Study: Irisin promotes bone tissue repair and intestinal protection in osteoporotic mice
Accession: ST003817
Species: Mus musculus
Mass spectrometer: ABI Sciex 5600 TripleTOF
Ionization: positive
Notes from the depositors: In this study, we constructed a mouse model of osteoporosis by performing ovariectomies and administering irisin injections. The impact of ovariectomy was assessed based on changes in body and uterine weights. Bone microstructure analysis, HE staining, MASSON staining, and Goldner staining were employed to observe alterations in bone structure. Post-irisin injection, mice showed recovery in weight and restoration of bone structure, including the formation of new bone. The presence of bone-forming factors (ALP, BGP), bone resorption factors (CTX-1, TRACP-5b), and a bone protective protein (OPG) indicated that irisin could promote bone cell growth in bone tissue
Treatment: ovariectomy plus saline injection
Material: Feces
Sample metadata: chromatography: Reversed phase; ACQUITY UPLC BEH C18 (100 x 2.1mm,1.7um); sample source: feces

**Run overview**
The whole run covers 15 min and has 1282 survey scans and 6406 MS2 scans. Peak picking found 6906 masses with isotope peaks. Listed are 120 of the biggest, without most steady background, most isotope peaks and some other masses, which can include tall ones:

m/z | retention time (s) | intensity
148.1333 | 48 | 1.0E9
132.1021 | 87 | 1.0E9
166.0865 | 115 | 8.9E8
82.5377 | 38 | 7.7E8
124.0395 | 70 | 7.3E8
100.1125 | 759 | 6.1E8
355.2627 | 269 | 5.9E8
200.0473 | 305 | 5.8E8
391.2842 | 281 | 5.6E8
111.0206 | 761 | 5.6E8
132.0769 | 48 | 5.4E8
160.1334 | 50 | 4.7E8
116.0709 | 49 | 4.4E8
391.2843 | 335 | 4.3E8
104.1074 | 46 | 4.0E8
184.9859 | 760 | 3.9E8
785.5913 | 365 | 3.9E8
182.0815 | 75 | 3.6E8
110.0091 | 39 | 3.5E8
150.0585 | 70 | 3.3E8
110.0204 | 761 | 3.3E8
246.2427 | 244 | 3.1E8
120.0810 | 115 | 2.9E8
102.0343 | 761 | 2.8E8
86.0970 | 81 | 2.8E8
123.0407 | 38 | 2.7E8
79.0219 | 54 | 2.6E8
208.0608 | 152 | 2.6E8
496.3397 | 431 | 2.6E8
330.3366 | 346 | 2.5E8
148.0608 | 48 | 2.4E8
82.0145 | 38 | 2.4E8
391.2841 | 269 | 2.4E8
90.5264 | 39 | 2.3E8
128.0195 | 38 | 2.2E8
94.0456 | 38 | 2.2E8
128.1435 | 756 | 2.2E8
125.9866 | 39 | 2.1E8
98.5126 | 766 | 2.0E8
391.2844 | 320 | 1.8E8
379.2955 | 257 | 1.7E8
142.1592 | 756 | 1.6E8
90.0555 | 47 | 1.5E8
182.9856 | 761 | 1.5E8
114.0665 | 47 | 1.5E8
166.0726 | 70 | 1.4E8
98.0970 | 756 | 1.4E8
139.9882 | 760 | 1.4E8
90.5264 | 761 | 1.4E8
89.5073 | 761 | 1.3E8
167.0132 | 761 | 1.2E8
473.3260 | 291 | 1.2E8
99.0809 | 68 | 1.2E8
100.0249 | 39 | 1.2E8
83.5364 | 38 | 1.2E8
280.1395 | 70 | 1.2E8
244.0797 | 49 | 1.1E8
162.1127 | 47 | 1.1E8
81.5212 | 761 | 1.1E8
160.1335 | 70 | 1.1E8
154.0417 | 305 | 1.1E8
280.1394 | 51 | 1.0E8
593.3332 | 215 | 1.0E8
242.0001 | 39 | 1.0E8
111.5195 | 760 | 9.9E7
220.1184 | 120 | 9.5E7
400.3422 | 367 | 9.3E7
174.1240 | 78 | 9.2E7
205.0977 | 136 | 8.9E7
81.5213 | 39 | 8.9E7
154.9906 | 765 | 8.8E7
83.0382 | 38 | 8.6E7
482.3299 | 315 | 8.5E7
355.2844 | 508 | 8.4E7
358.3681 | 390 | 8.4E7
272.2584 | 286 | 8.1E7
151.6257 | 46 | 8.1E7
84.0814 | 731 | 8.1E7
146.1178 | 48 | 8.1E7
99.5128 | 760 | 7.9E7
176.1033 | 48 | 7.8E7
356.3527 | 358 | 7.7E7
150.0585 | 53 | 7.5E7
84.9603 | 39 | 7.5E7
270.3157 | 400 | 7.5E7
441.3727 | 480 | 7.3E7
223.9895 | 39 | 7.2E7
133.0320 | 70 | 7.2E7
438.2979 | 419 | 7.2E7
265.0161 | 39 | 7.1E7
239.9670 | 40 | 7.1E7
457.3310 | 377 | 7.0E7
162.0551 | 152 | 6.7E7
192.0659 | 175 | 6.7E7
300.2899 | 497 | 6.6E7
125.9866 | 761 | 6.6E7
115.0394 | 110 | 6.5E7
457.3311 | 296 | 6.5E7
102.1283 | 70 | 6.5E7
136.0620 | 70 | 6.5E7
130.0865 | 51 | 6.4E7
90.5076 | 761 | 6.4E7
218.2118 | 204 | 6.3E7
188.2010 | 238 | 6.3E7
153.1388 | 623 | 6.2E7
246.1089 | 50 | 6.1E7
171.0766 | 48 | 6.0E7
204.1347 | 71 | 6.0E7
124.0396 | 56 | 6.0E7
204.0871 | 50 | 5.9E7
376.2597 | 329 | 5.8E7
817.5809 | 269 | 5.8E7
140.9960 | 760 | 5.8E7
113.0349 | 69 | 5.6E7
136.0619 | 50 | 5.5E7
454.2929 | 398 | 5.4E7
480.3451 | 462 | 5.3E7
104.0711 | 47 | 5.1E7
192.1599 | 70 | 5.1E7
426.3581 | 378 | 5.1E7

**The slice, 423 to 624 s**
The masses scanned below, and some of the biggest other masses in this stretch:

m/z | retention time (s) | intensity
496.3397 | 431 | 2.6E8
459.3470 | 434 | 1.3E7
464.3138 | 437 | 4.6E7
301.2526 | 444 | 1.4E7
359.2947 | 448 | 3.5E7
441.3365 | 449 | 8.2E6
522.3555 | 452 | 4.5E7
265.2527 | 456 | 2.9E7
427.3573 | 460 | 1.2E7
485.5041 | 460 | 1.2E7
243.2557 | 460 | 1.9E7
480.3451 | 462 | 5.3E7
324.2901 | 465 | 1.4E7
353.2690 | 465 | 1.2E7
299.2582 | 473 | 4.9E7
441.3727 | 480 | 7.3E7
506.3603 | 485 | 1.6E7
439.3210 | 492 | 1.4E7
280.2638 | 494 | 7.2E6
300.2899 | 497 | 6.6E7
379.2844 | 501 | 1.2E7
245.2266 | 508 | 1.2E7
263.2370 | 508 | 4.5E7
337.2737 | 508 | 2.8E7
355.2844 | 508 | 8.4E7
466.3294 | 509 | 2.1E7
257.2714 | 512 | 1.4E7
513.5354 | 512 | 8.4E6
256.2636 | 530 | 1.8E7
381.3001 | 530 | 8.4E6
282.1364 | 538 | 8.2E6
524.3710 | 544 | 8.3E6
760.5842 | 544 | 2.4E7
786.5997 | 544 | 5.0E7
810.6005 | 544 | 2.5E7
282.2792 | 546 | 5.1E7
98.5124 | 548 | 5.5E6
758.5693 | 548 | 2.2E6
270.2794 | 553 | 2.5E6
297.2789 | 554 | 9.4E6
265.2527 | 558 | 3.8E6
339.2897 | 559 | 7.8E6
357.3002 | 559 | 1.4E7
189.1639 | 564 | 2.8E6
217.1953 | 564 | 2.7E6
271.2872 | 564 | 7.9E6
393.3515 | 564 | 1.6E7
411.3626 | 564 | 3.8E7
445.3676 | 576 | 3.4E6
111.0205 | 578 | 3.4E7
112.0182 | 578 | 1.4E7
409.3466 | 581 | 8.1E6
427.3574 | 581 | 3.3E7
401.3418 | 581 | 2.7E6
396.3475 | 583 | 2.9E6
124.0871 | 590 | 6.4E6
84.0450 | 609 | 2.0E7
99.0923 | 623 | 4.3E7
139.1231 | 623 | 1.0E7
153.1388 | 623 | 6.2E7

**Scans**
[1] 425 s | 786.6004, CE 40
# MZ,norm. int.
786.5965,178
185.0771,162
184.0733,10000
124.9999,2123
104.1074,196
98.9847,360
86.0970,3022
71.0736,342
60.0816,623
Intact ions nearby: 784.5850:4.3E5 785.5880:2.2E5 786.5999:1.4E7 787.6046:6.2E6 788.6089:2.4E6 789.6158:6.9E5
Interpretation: [M+H]+ of PC 36:2, C44H84NO8P (rule-based lipid annotation). Only the total of carbons and double bonds is known.
Assigned peaks:
- 60.0816 C3H10N+
- 86.0970 C5H12N+
- 124.9999 C2H6O4P+
- 184.0733 C5H15NO4P+
- 786.5965 C44H85NO8P+ (precursor)

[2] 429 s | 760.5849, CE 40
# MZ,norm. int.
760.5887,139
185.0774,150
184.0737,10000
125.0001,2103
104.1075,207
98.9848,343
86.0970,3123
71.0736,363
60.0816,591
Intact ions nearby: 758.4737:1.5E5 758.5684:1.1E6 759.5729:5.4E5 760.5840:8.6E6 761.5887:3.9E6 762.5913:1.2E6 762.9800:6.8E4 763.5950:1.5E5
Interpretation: PC 34:1, C42H82NO8P, [M+H]+; phosphatidylcholine by its class-specific fragments. Sum composition; the individual chains are not resolved.
Assigned peaks:
- 60.0816 C3H10N+
- 86.0970 C5H12N+
- 125.0001 C2H6O4P+
- 184.0737 C5H15NO4P+
- 760.5887 C42H83NO8P+ (precursor)

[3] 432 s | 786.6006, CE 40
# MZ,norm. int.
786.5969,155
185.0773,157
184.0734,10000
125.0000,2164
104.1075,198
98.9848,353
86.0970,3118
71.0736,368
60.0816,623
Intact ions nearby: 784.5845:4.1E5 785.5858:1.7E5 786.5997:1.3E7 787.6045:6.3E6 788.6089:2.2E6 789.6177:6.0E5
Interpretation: [M+H]+ of PC 36:2, C44H84NO8P (rule-based lipid annotation).
Assigned peaks:
- 60.0816 C3H10N+
- 86.0970 C5H12N+
- 125.0000 C2H6O4P+
- 184.0734 C5H15NO4P+
- 786.5969 C44H85NO8P+ (precursor)

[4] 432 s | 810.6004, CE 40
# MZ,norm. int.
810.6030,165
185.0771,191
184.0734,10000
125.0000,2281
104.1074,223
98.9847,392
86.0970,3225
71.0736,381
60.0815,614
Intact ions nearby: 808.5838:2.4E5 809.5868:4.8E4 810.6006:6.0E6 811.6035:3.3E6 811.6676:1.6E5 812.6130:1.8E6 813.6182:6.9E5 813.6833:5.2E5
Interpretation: [M+H]+ of PC 38:4, C46H84NO8P (rule-based lipid annotation).
Assigned peaks:
- 60.0815 C3H10N+
- 86.0970 C5H12N+
- 125.0000 C2H6O4P+
- 184.0734 C5H15NO4P+
- 810.6030 C46H85NO8P+ (precursor)

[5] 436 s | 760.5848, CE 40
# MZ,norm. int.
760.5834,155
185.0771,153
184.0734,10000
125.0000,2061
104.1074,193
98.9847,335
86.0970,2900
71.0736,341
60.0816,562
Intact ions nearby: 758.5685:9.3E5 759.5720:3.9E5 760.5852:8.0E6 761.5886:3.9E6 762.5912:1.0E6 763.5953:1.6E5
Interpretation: Fragments are those of a phosphatidylcholine. Mass fits PC 34:1, C42H82NO8P, as [M+H]+. Sum composition; the individual chains are not resolved.
Assigned peaks:
- 60.0816 C3H10N+
- 86.0970 C5H12N+
- 125.0000 C2H6O4P+
- 184.0734 C5H15NO4P+
- 760.5834 C42H83NO8P+ (precursor)

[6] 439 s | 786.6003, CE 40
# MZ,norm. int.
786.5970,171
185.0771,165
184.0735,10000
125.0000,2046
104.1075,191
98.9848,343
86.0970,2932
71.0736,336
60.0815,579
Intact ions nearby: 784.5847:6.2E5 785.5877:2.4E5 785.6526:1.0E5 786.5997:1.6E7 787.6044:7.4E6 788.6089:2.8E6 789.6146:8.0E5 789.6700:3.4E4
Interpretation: [M+H]+ of PC 36:2, C44H84NO8P (rule-based lipid annotation). Only the total of carbons and double bonds is known.
Assigned peaks:
- 60.0815 C3H10N+
- 86.0970 C5H12N+
- 125.0000 C2H6O4P+
- 184.0735 C5H15NO4P+
- 786.5970 C44H85NO8P+ (precursor)

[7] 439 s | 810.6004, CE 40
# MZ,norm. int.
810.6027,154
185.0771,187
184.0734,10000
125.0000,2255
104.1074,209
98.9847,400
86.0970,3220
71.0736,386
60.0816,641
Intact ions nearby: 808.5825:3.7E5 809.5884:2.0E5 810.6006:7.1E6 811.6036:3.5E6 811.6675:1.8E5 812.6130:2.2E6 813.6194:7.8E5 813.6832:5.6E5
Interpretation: Fragments are those of a phosphatidylcholine. Mass fits PC 38:4, C46H84NO8P, as [M+H]+.
Assigned peaks:
- 60.0816 C3H10N+
- 86.0970 C5H12N+
- 98.9847 H4O4P+
- 125.0000 C2H6O4P+
- 184.0734 C5H15NO4P+
- 810.6027 C46H85NO8P+ (precursor)

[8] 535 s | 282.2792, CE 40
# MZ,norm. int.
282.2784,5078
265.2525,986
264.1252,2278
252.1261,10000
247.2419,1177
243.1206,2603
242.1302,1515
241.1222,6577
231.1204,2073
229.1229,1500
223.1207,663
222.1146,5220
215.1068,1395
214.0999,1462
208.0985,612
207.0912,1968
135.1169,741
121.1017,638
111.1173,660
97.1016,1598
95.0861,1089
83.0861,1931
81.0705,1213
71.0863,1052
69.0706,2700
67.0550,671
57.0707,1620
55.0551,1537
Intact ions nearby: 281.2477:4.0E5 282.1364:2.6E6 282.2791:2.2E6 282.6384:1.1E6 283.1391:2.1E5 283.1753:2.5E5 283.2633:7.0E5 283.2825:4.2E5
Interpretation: By mass alone: 111.1173 C8H15+, 97.1016 C7H13+, 95.0861 C7H11+, 83.0861 C6H11+, 81.0705 C6H9+, 71.0863 C5H11+, 69.0706 C5H9+, 67.0550 C5H7+, 57.0707 C4H9+, 55.0551 C4H7+. Formula: undetermined. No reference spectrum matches. The spectrum may be mixed.

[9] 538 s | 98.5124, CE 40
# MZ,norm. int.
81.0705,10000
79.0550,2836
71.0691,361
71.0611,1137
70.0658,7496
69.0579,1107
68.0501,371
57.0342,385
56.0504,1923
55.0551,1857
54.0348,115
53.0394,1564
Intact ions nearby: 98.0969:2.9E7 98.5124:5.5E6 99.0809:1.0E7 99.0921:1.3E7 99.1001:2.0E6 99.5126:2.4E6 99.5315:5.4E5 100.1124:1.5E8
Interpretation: Formula: undetermined. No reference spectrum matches. The spectrum may be mixed.

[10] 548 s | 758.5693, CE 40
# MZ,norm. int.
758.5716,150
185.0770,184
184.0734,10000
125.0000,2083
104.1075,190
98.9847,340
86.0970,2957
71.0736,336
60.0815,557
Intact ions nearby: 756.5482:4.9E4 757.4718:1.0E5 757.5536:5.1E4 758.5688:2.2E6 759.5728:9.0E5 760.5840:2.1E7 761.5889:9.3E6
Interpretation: Lipid: PC 34:2 (C42H80NO8P, [M+H]+). Only the total of carbons and double bonds is known.
Assigned peaks:
- 60.0815 C3H10N+
- 86.0970 C5H12N+
- 125.0000 C2H6O4P+
- 184.0734 C5H15NO4P+
- 758.5716 C42H81NO8P+ (precursor)

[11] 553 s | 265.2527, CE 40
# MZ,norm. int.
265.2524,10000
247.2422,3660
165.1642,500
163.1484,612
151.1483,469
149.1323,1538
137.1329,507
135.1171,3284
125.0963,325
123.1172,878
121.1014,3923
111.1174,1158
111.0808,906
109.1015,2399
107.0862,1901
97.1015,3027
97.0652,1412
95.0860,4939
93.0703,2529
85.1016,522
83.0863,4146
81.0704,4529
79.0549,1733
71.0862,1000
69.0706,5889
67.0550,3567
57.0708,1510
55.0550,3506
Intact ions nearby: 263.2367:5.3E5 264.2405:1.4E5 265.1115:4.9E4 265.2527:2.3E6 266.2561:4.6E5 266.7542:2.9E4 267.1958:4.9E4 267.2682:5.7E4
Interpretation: Ion formula C18H33O+; adduct and structure open. (p = 1.00).
Assigned peaks:
- 55.0550 C4H7+
- 57.0708 C4H9+
- 67.0550 C5H7+ loss of C13H26O
- 69.0706 C5H9+ loss of C13H24O
- 71.0862 C5H11+ loss of C13H22O
- 79.0549 C6H7+ loss of C12H26O
- 81.0704 C6H9+ loss of C12H24O
- 83.0863 C6H11+ loss of C12H22O
- 85.1016 C6H13+ loss of C12H20O
- 93.0703 C7H9+ loss of C11H24O
- 95.0860 C7H11+ loss of C11H22O
- 97.0652 C6H9O+ loss of C12H24
- 97.1015 C7H13+ loss of C11H20O
- 107.0862 C8H11+ loss of C10H22O
- 109.1015 C8H13+ loss of C10H20O
- 111.0808 C7H11O+ loss of C11H22
- 111.1174 C8H15+ loss of C10H18O
- 121.1014 C9H13+ loss of C9H20O
- 123.1172 C9H15+ loss of C9H18O
- 125.0963 C8H13O+ loss of C10H20
- 135.1171 C10H15+ loss of C8H18O
- 137.1329 C10H17+ loss of C8H16O
- 149.1323 C11H17+ loss of C7H16O
- 151.1483 C11H19+ loss of C7H14O
- 163.1484 C12H19+ loss of C6H14O
- 165.1642 C12H21+ loss of C6H12O
- 247.2422 C18H31+ loss of H2O
- 265.2524 C18H33O+ (precursor)

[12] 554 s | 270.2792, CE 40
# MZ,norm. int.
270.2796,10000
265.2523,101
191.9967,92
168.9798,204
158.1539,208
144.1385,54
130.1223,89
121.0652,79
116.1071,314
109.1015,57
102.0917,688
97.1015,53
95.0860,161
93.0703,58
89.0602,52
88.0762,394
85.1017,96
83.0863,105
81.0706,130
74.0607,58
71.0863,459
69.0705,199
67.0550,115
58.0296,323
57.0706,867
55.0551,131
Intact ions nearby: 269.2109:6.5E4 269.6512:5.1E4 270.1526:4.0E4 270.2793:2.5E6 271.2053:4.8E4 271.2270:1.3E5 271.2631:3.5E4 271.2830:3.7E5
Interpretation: Ion formula C17H36NO+; adduct and structure open. (p = 1.00). Class: Fatty Acyls. Possibly formed in the source.
Assigned peaks:
- 55.0551 C4H7+
- 57.0706 C4H9+
- 58.0296 C2H4NO+
- 67.0550 C5H7+
- 69.0705 C5H9+
- 71.0863 C5H11+ loss of C12H25NO
- 74.0607 C3H8NO+ loss of C14H28
- 81.0706 C6H9+
- 83.0863 C6H11+ loss of C11H25NO
- 85.1017 C6H13+ loss of C11H23NO
- 88.0762 C4H10NO+ loss of C13H26
- 93.0703 C7H9+
- 95.0860 C7H11+
- 97.1015 C7H13+ loss of C10H23NO
- 102.0917 C5H12NO+ loss of C12H24
- 109.1015 C8H13+
- 116.1071 C6H14NO+ loss of C11H22
- 130.1223 C7H16NO+ loss of C10H20
- 144.1385 C8H18NO+ loss of C9H18
- 158.1539 C9H20NO+ loss of C8H16
- 270.2796 C17H36NO+ (precursor)

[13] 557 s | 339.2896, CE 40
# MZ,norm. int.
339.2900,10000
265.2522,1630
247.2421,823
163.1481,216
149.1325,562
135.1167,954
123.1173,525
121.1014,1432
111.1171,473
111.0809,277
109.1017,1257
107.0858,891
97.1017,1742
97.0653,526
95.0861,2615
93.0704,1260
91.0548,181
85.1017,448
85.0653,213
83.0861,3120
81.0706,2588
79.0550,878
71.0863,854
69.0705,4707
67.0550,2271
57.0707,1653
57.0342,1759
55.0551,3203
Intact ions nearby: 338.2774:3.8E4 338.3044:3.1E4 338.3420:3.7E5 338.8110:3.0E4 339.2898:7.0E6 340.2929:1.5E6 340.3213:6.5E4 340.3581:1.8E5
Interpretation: Ion formula C21H39O3+; adduct and structure open. (p = 1.00). Class: Glycerolipids.
Assigned peaks:
- 55.0551 C4H7+
- 57.0342 C3H5O+
- 57.0707 C4H9+
- 67.0550 C5H7+
- 69.0705 C5H9+
- 71.0863 C5H11+
- 79.0550 C6H7+
- 81.0706 C6H9+
- 83.0861 C6H11+
- 85.0653 C5H9O+
- 85.1017 C6H13+
- 93.0704 C7H9+
- 95.0861 C7H11+
- 97.0653 C6H9O+
- 97.1017 C7H13+
- 107.0858 C8H11+
- 109.1017 C8H13+
- 111.0809 C7H11O+
- 111.1171 C8H15+
- 121.1014 C9H13+
- 123.1173 C9H15+
- 135.1167 C10H15+
- 149.1325 C11H17+ loss of C10H22O3
- 163.1481 C12H19+ loss of C9H20O3
- 247.2421 C18H31+ loss of C3H8O3
- 339.2900 C21H39O3+ (precursor)

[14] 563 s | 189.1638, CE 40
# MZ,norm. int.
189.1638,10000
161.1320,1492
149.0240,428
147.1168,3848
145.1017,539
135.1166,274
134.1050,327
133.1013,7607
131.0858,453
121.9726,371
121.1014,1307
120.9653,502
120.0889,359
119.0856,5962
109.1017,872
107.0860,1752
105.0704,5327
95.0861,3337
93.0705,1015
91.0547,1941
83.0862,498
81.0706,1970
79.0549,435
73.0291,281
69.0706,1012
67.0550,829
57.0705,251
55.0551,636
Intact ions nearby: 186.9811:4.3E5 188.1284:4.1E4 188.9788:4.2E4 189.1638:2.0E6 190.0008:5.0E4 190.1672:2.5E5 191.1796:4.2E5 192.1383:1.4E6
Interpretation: Ion formula C14H21+; adduct and structure open. (p = 1.00).
Assigned peaks:
- 55.0551 C4H7+ loss of C10H14
- 67.0550 C5H7+ loss of C9H14
- 69.0706 C5H9+ loss of C9H12
- 79.0549 C6H7+ loss of C8H14
- 81.0706 C6H9+ loss of C8H12
- 83.0862 C6H11+ loss of C8H10
- 91.0547 C7H7+ loss of C7H14
- 93.0705 C7H9+ loss of C7H12
- 95.0861 C7H11+ loss of C7H10
- 105.0704 C8H9+ loss of C6H12
- 107.0860 C8H11+ loss of C6H10
- 109.1017 C8H13+ loss of C6H8
- 119.0856 C9H11+ loss of C5H10
- 121.1014 C9H13+ loss of C5H8
- 131.0858 C10H11+ loss of C4H10
- 133.1013 C10H13+ loss of C4H8
- 145.1017 C11H13+ loss of C3H8
- 147.1168 C11H15+ loss of C3H6
- 189.1638 C14H21+ (precursor)

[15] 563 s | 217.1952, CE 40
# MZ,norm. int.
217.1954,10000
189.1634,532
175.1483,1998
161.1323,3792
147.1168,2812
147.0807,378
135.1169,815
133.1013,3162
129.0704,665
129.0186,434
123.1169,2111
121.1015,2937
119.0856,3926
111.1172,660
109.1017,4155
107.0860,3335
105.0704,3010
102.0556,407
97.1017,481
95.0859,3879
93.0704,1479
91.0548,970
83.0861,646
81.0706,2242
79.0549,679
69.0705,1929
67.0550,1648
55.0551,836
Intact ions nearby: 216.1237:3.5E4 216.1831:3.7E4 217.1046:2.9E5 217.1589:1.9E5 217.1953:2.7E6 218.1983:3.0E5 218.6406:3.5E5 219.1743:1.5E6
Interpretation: Ion formula C16H25+; adduct and structure open. (p = 1.00).
Assigned peaks:
- 55.0551 C4H7+ loss of C12H18
- 67.0550 C5H7+ loss of C11H18
- 69.0705 C5H9+ loss of C11H16
- 79.0549 C6H7+ loss of C10H18
- 81.0706 C6H9+ loss of C10H16
- 83.0861 C6H11+ loss of C10H14
- 91.0548 C7H7+ loss of C9H18
- 93.0704 C7H9+ loss of C9H16
- 95.0859 C7H11+ loss of C9H14
- 97.1017 C7H13+ loss of C9H12
- 105.0704 C8H9+ loss of C8H16
- 107.0860 C8H11+ loss of C8H14
- 109.1017 C8H13+ loss of C8H12
- 111.1172 C8H15+ loss of C8H10
- 119.0856 C9H11+ loss of C7H14
- 121.1015 C9H13+ loss of C7H12
- 123.1169 C9H15+ loss of C7H10
- 133.1013 C10H13+ loss of C6H12
- 135.1169 C10H15+ loss of C6H10
- 147.1168 C11H15+ loss of C5H10
- 161.1323 C12H17+ loss of C4H8
- 175.1483 C13H19+ loss of C3H6
- 217.1954 C16H25+ (precursor)

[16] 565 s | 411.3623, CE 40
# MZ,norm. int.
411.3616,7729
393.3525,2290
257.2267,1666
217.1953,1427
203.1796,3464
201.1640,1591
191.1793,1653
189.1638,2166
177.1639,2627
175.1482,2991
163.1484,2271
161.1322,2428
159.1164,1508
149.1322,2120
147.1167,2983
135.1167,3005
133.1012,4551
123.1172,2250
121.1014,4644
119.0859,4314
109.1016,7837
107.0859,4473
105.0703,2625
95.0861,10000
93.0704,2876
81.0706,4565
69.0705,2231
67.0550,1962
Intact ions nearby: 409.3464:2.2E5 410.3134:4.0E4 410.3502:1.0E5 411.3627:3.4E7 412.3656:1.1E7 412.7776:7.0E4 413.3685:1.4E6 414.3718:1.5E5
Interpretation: Ion formula C29H47O+; adduct and structure open. (p = 1.00).
Assigned peaks:
- 67.0550 C5H7+
- 69.0705 C5H9+
- 81.0706 C6H9+
- 93.0704 C7H9+
- 95.0861 C7H11+
- 105.0703 C8H9+
- 107.0859 C8H11+
- 109.1016 C8H13+
- 119.0859 C9H11+
- 121.1014 C9H13+
- 123.1172 C9H15+
- 133.1012 C10H13+
- 135.1167 C10H15+
- 147.1167 C11H15+
- 149.1322 C11H17+
- 161.1322 C12H17+
- 163.1484 C12H19+
- 175.1482 C13H19+
- 177.1639 C13H21+
- 189.1638 C14H21+
- 191.1793 C14H23+
- 201.1640 C15H21+
- 203.1796 C15H23+
- 217.1953 C16H25+ loss of C13H22O
- 257.2267 C19H29+ loss of C10H18O
- 393.3525 C29H45+ loss of H2O
- 411.3616 C29H47O+ (precursor)

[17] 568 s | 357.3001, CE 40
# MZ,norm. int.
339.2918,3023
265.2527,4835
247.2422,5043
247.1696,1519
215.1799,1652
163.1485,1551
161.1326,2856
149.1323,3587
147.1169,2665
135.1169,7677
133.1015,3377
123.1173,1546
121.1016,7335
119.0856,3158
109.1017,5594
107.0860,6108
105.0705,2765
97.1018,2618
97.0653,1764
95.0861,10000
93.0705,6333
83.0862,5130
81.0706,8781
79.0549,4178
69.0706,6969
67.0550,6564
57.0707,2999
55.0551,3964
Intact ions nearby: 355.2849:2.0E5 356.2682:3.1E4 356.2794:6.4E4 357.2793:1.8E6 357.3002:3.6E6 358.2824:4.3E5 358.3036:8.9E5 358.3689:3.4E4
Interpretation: [M+H]+ of MG 18:1, C21H40O4. (p = 0.94).
Assigned peaks:
- 55.0551 C4H7+
- 57.0707 C4H9+
- 67.0550 C5H7+
- 69.0706 C5H9+
- 79.0549 C6H7+
- 81.0706 C6H9+
- 83.0862 C6H11+
- 93.0705 C7H9+
- 95.0861 C7H11+
- 97.0653 C6H9O+
- 97.1018 C7H13+
- 105.0705 C8H9+
- 107.0860 C8H11+
- 109.1017 C8H13+
- 119.0856 C9H11+
- 121.1016 C9H13+
- 123.1173 C9H15+
- 133.1015 C10H13+
- 135.1169 C10H15+
- 147.1169 C11H15+
- 149.1323 C11H17+
- 161.1326 C12H17+
- 163.1485 C12H19+
- 247.2422 C18H31+
- 265.2527 C18H33O+ loss of C3H8O3
- 339.2918 C21H39O3+ loss of H2O

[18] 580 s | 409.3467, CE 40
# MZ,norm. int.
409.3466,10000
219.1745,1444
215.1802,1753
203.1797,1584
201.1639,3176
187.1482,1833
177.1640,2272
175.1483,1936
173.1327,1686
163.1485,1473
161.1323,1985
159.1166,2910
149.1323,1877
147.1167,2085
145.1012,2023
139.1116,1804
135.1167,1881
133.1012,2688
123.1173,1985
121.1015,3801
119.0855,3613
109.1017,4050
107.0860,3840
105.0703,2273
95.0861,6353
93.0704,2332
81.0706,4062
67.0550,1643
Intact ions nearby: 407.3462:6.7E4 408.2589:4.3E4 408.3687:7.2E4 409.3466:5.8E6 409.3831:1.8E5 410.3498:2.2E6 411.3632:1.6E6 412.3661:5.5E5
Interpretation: Ion formula C29H45O+; adduct and structure open. (p = 1.00).
Assigned peaks:
- 67.0550 C5H7+
- 81.0706 C6H9+
- 93.0704 C7H9+
- 95.0861 C7H11+
- 105.0703 C8H9+
- 107.0860 C8H11+
- 109.1017 C8H13+
- 119.0855 C9H11+
- 121.1015 C9H13+
- 123.1173 C9H15+
- 133.1012 C10H13+
- 135.1167 C10H15+
- 139.1116 C9H15O+
- 145.1012 C11H13+
- 147.1167 C11H15+
- 149.1323 C11H17+
- 159.1166 C12H15+
- 161.1323 C12H17+
- 163.1485 C12H19+
- 173.1327 C13H17+
- 175.1483 C13H19+
- 177.1640 C13H21+
- 187.1482 C14H19+
- 201.1639 C15H21+
- 203.1797 C15H23+
- 215.1802 C16H23+ loss of C13H22O
- 219.1745 C15H23O+ loss of C14H22
- 409.3466 C29H45O+ (precursor)

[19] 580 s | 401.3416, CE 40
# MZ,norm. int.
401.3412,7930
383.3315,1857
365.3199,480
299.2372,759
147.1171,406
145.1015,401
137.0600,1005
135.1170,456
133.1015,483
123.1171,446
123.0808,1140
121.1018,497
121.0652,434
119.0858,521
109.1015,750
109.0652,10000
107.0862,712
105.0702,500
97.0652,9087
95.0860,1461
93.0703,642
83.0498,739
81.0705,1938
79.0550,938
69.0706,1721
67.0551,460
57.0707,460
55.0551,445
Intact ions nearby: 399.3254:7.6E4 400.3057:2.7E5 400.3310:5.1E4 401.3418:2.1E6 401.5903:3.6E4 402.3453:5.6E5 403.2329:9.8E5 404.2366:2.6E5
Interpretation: Ion formula C27H45O2+; adduct and structure open. (p = 1.00). Class: Steroids and steroid derivatives.
Assigned peaks:
- 55.0551 C4H7+
- 57.0707 C4H9+
- 67.0551 C5H7+
- 69.0706 C5H9+
- 79.0550 C6H7+
- 81.0705 C6H9+
- 83.0498 C5H7O+
- 93.0703 C7H9+
- 95.0860 C7H11+
- 97.0652 C6H9O+
- 105.0702 C8H9+
- 107.0862 C8H11+
- 109.0652 C7H9O+
- 109.1015 C8H13+
- 119.0858 C9H11+
- 121.0652 C8H9O+
- 121.1018 C9H13+
- 123.0808 C8H11O+
- 123.1171 C9H15+
- 133.1015 C10H13+
- 135.1170 C10H15+
- 137.0600 C8H9O2+
- 145.1015 C11H13+
- 147.1171 C11H15+
- 299.2372 C21H31O+ loss of C6H14O
- 383.3315 C27H43O+ loss of H2O
- 401.3412 C27H45O2+ (precursor)

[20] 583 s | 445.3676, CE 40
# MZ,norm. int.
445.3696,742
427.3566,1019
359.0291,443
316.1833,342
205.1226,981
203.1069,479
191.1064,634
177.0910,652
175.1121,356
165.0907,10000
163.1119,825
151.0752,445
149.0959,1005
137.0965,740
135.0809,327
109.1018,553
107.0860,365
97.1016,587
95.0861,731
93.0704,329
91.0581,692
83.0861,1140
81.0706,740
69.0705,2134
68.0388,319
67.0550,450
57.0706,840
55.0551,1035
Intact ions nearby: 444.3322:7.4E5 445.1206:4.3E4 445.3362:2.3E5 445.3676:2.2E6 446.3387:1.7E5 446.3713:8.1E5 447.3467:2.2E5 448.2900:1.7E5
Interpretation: Ion formula C29H49O3+; adduct and structure open. (p = 1.00). Class: Prenol lipids.
Assigned peaks:
- 55.0551 C4H7+
- 57.0706 C4H9+
- 67.0550 C5H7+
- 69.0705 C5H9+
- 81.0706 C6H9+
- 83.0861 C6H11+
- 95.0861 C7H11+
- 97.1016 C7H13+
- 109.1018 C8H13+
- 137.0965 C9H13O+
- 149.0959 C10H13O+
- 151.0752 C9H11O2+
- 163.1119 C11H15O+
- 165.0907 C10H13O2+
- 177.0910 C11H13O2+
- 191.1064 C12H15O2+
- 203.1069 C13H15O2+
- 205.1226 C13H17O2+
- 445.3696 C29H49O3+ (precursor)

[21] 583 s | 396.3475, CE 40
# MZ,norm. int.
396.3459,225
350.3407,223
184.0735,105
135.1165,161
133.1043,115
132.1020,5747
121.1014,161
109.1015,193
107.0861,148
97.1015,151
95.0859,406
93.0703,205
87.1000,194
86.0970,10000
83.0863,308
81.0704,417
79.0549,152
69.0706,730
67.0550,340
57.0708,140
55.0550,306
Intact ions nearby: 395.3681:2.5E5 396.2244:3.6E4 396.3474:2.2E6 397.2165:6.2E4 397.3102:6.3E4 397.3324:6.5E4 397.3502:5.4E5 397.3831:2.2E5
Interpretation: C24H46NO3+; most likely C24H45NO3 as [M+H]+. No structure assigned. (p = 0.97).
Assigned peaks:
- 69.0706 C5H9+
- 81.0704 C6H9+
- 86.0970 C5H12N+
- 95.0859 C7H11+
- 132.1020 C6H14NO2+
- 396.3459 C24H46NO3+ (precursor)

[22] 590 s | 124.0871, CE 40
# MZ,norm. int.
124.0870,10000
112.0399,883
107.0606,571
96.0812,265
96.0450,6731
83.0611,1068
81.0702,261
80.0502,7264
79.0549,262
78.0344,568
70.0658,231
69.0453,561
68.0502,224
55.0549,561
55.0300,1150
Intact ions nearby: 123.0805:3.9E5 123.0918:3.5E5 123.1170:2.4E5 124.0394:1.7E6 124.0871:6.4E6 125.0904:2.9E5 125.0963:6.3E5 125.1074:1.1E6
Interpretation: C6H10N3+; most likely C6H9N3 as [M+H]+. No structure assigned. (p = 0.96).
Structure candidates for C6H9N3 [M+H]+, most likely first:
- benzene-1,3,5-triamine, Nc1cc(N)cc(N)c1: 12%
- 2,5-dimethylpyrimidin-4-amine, Cc1ncc(C)c(N)n1: 5%
- 2-amino-4,6-dimethylpyrimidine, Cc1cc(C)nc(N)n1: 4%
- other: 79%
Assigned peaks:
- 55.0300 C2H3N2+ loss of C4H7N
- 55.0549 C4H7+ loss of C2H3N3
- 69.0453 C3H5N2+ loss of C3H5N
- 78.0344 C5H4N+ loss of CH6N2
- 80.0502 C5H6N+ loss of CH4N2
- 83.0611 C4H7N2+ loss of C2H3N
- 107.0606 C6H7N2+ loss of NH3
- 124.0870 C6H10N3+ (precursor)

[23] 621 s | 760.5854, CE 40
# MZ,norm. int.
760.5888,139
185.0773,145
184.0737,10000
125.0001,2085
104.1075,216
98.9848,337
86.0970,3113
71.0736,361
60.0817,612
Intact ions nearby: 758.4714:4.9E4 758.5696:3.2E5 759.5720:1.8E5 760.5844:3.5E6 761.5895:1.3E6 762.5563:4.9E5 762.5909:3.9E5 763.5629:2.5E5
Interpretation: Level 3: PC 34:1 | C42H82NO8P | [M+H]+.
Assigned peaks:
- 60.0817 C3H10N+
- 86.0970 C5H12N+
- 125.0001 C2H6O4P+
- 184.0737 C5H15NO4P+
- 760.5888 C42H83NO8P+ (precursor)

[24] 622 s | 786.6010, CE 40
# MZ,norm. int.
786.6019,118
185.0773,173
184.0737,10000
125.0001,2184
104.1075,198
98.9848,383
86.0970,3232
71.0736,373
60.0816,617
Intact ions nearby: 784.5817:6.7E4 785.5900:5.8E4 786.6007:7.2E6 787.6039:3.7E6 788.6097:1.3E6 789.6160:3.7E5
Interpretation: [M+H]+ of PC 36:2, C44H84NO8P (rule-based lipid annotation). Sum composition; the individual chains are not resolved.
Assigned peaks:
- 60.0816 C3H10N+
- 86.0970 C5H12N+
- 125.0001 C2H6O4P+
- 184.0737 C5H15NO4P+
- 786.6019 C44H85NO8P+ (precursor)

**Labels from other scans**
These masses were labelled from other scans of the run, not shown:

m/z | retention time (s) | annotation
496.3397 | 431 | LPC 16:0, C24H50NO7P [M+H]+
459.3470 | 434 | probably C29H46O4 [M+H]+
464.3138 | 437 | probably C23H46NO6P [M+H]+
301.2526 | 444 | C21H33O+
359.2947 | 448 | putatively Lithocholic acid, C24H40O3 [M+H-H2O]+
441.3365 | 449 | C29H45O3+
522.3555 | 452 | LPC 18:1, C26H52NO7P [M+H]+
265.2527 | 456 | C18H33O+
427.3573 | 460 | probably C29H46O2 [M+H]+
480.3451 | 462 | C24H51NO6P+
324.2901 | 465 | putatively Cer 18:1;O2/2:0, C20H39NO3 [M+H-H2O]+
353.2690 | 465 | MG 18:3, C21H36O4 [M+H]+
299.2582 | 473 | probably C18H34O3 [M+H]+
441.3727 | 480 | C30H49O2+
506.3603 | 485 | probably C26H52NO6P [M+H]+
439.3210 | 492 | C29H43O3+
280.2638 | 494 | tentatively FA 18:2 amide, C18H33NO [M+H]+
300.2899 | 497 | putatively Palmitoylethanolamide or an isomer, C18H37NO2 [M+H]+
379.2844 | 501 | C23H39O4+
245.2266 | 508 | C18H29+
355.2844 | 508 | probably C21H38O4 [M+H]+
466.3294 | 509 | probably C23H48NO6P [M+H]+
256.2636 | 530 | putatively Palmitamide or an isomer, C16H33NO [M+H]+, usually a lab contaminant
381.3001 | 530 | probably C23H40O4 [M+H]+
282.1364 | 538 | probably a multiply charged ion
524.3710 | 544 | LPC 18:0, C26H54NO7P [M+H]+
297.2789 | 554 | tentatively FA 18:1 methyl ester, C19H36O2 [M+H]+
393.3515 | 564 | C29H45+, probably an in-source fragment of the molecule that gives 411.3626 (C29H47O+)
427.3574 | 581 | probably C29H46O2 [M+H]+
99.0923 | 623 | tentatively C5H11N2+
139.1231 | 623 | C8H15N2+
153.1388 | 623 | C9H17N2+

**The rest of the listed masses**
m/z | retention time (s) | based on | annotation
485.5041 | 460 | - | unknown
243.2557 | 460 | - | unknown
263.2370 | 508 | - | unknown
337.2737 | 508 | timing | probably [M+H-H2O]+ of the molecule that gives 355.2844 (C21H38O4)
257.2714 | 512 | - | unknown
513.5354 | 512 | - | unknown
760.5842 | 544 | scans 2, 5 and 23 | PC 34:1, C42H82NO8P [M+H]+
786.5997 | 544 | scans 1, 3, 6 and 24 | PC 36:2, C44H84NO8P [M+H]+
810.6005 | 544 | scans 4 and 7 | PC 38:4, C46H84NO8P [M+H]+
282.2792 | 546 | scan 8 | unknown
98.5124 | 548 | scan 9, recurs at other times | unknown (perhaps background, or a peak's tail)
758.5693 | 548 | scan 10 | PC 34:2, C42H80NO8P [M+H]+
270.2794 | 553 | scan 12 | C17H36NO+
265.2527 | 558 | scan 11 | C18H33O+
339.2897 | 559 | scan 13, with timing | probably [M+H-H2O]+ of the molecule that gives 357.3002 (MG 18:1)
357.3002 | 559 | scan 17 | MG 18:1, C21H40O4 [M+H]+
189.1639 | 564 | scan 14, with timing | C14H21+, probably an in-source fragment of the molecule that gives 411.3626 (C29H47O+)
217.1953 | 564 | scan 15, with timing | C16H25+, probably an in-source fragment of the molecule that gives 411.3626 (C29H47O+)
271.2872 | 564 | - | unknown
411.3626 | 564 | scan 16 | C29H47O+
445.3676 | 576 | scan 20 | C29H49O3+
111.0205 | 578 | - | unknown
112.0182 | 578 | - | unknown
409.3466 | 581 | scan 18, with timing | probably [M+H-H2O]+ of the molecule that gives 427.3574 (C29H46O2)
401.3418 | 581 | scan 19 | C27H45O2+
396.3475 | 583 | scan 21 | probably C24H45NO3 [M+H]+
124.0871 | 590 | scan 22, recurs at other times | probably C6H9N3 [M+H]+ (perhaps background, or a peak's tail)
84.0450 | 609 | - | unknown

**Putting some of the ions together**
- At 508 s, 2 masses probably come from one molecule, C21H38O4: 355.2844 [M+H]+ and 337.2737 [M+H-H2O]+.
- At 559 s, 2 masses probably come from one molecule, MG 18:1 (C21H40O4): 357.3002 [M+H]+ and 339.2897 [M+H-H2O]+.
- At 581 s, 2 masses probably come from one molecule, C29H46O2: 427.3574 [M+H]+ and 409.3466 [M+H-H2O]+.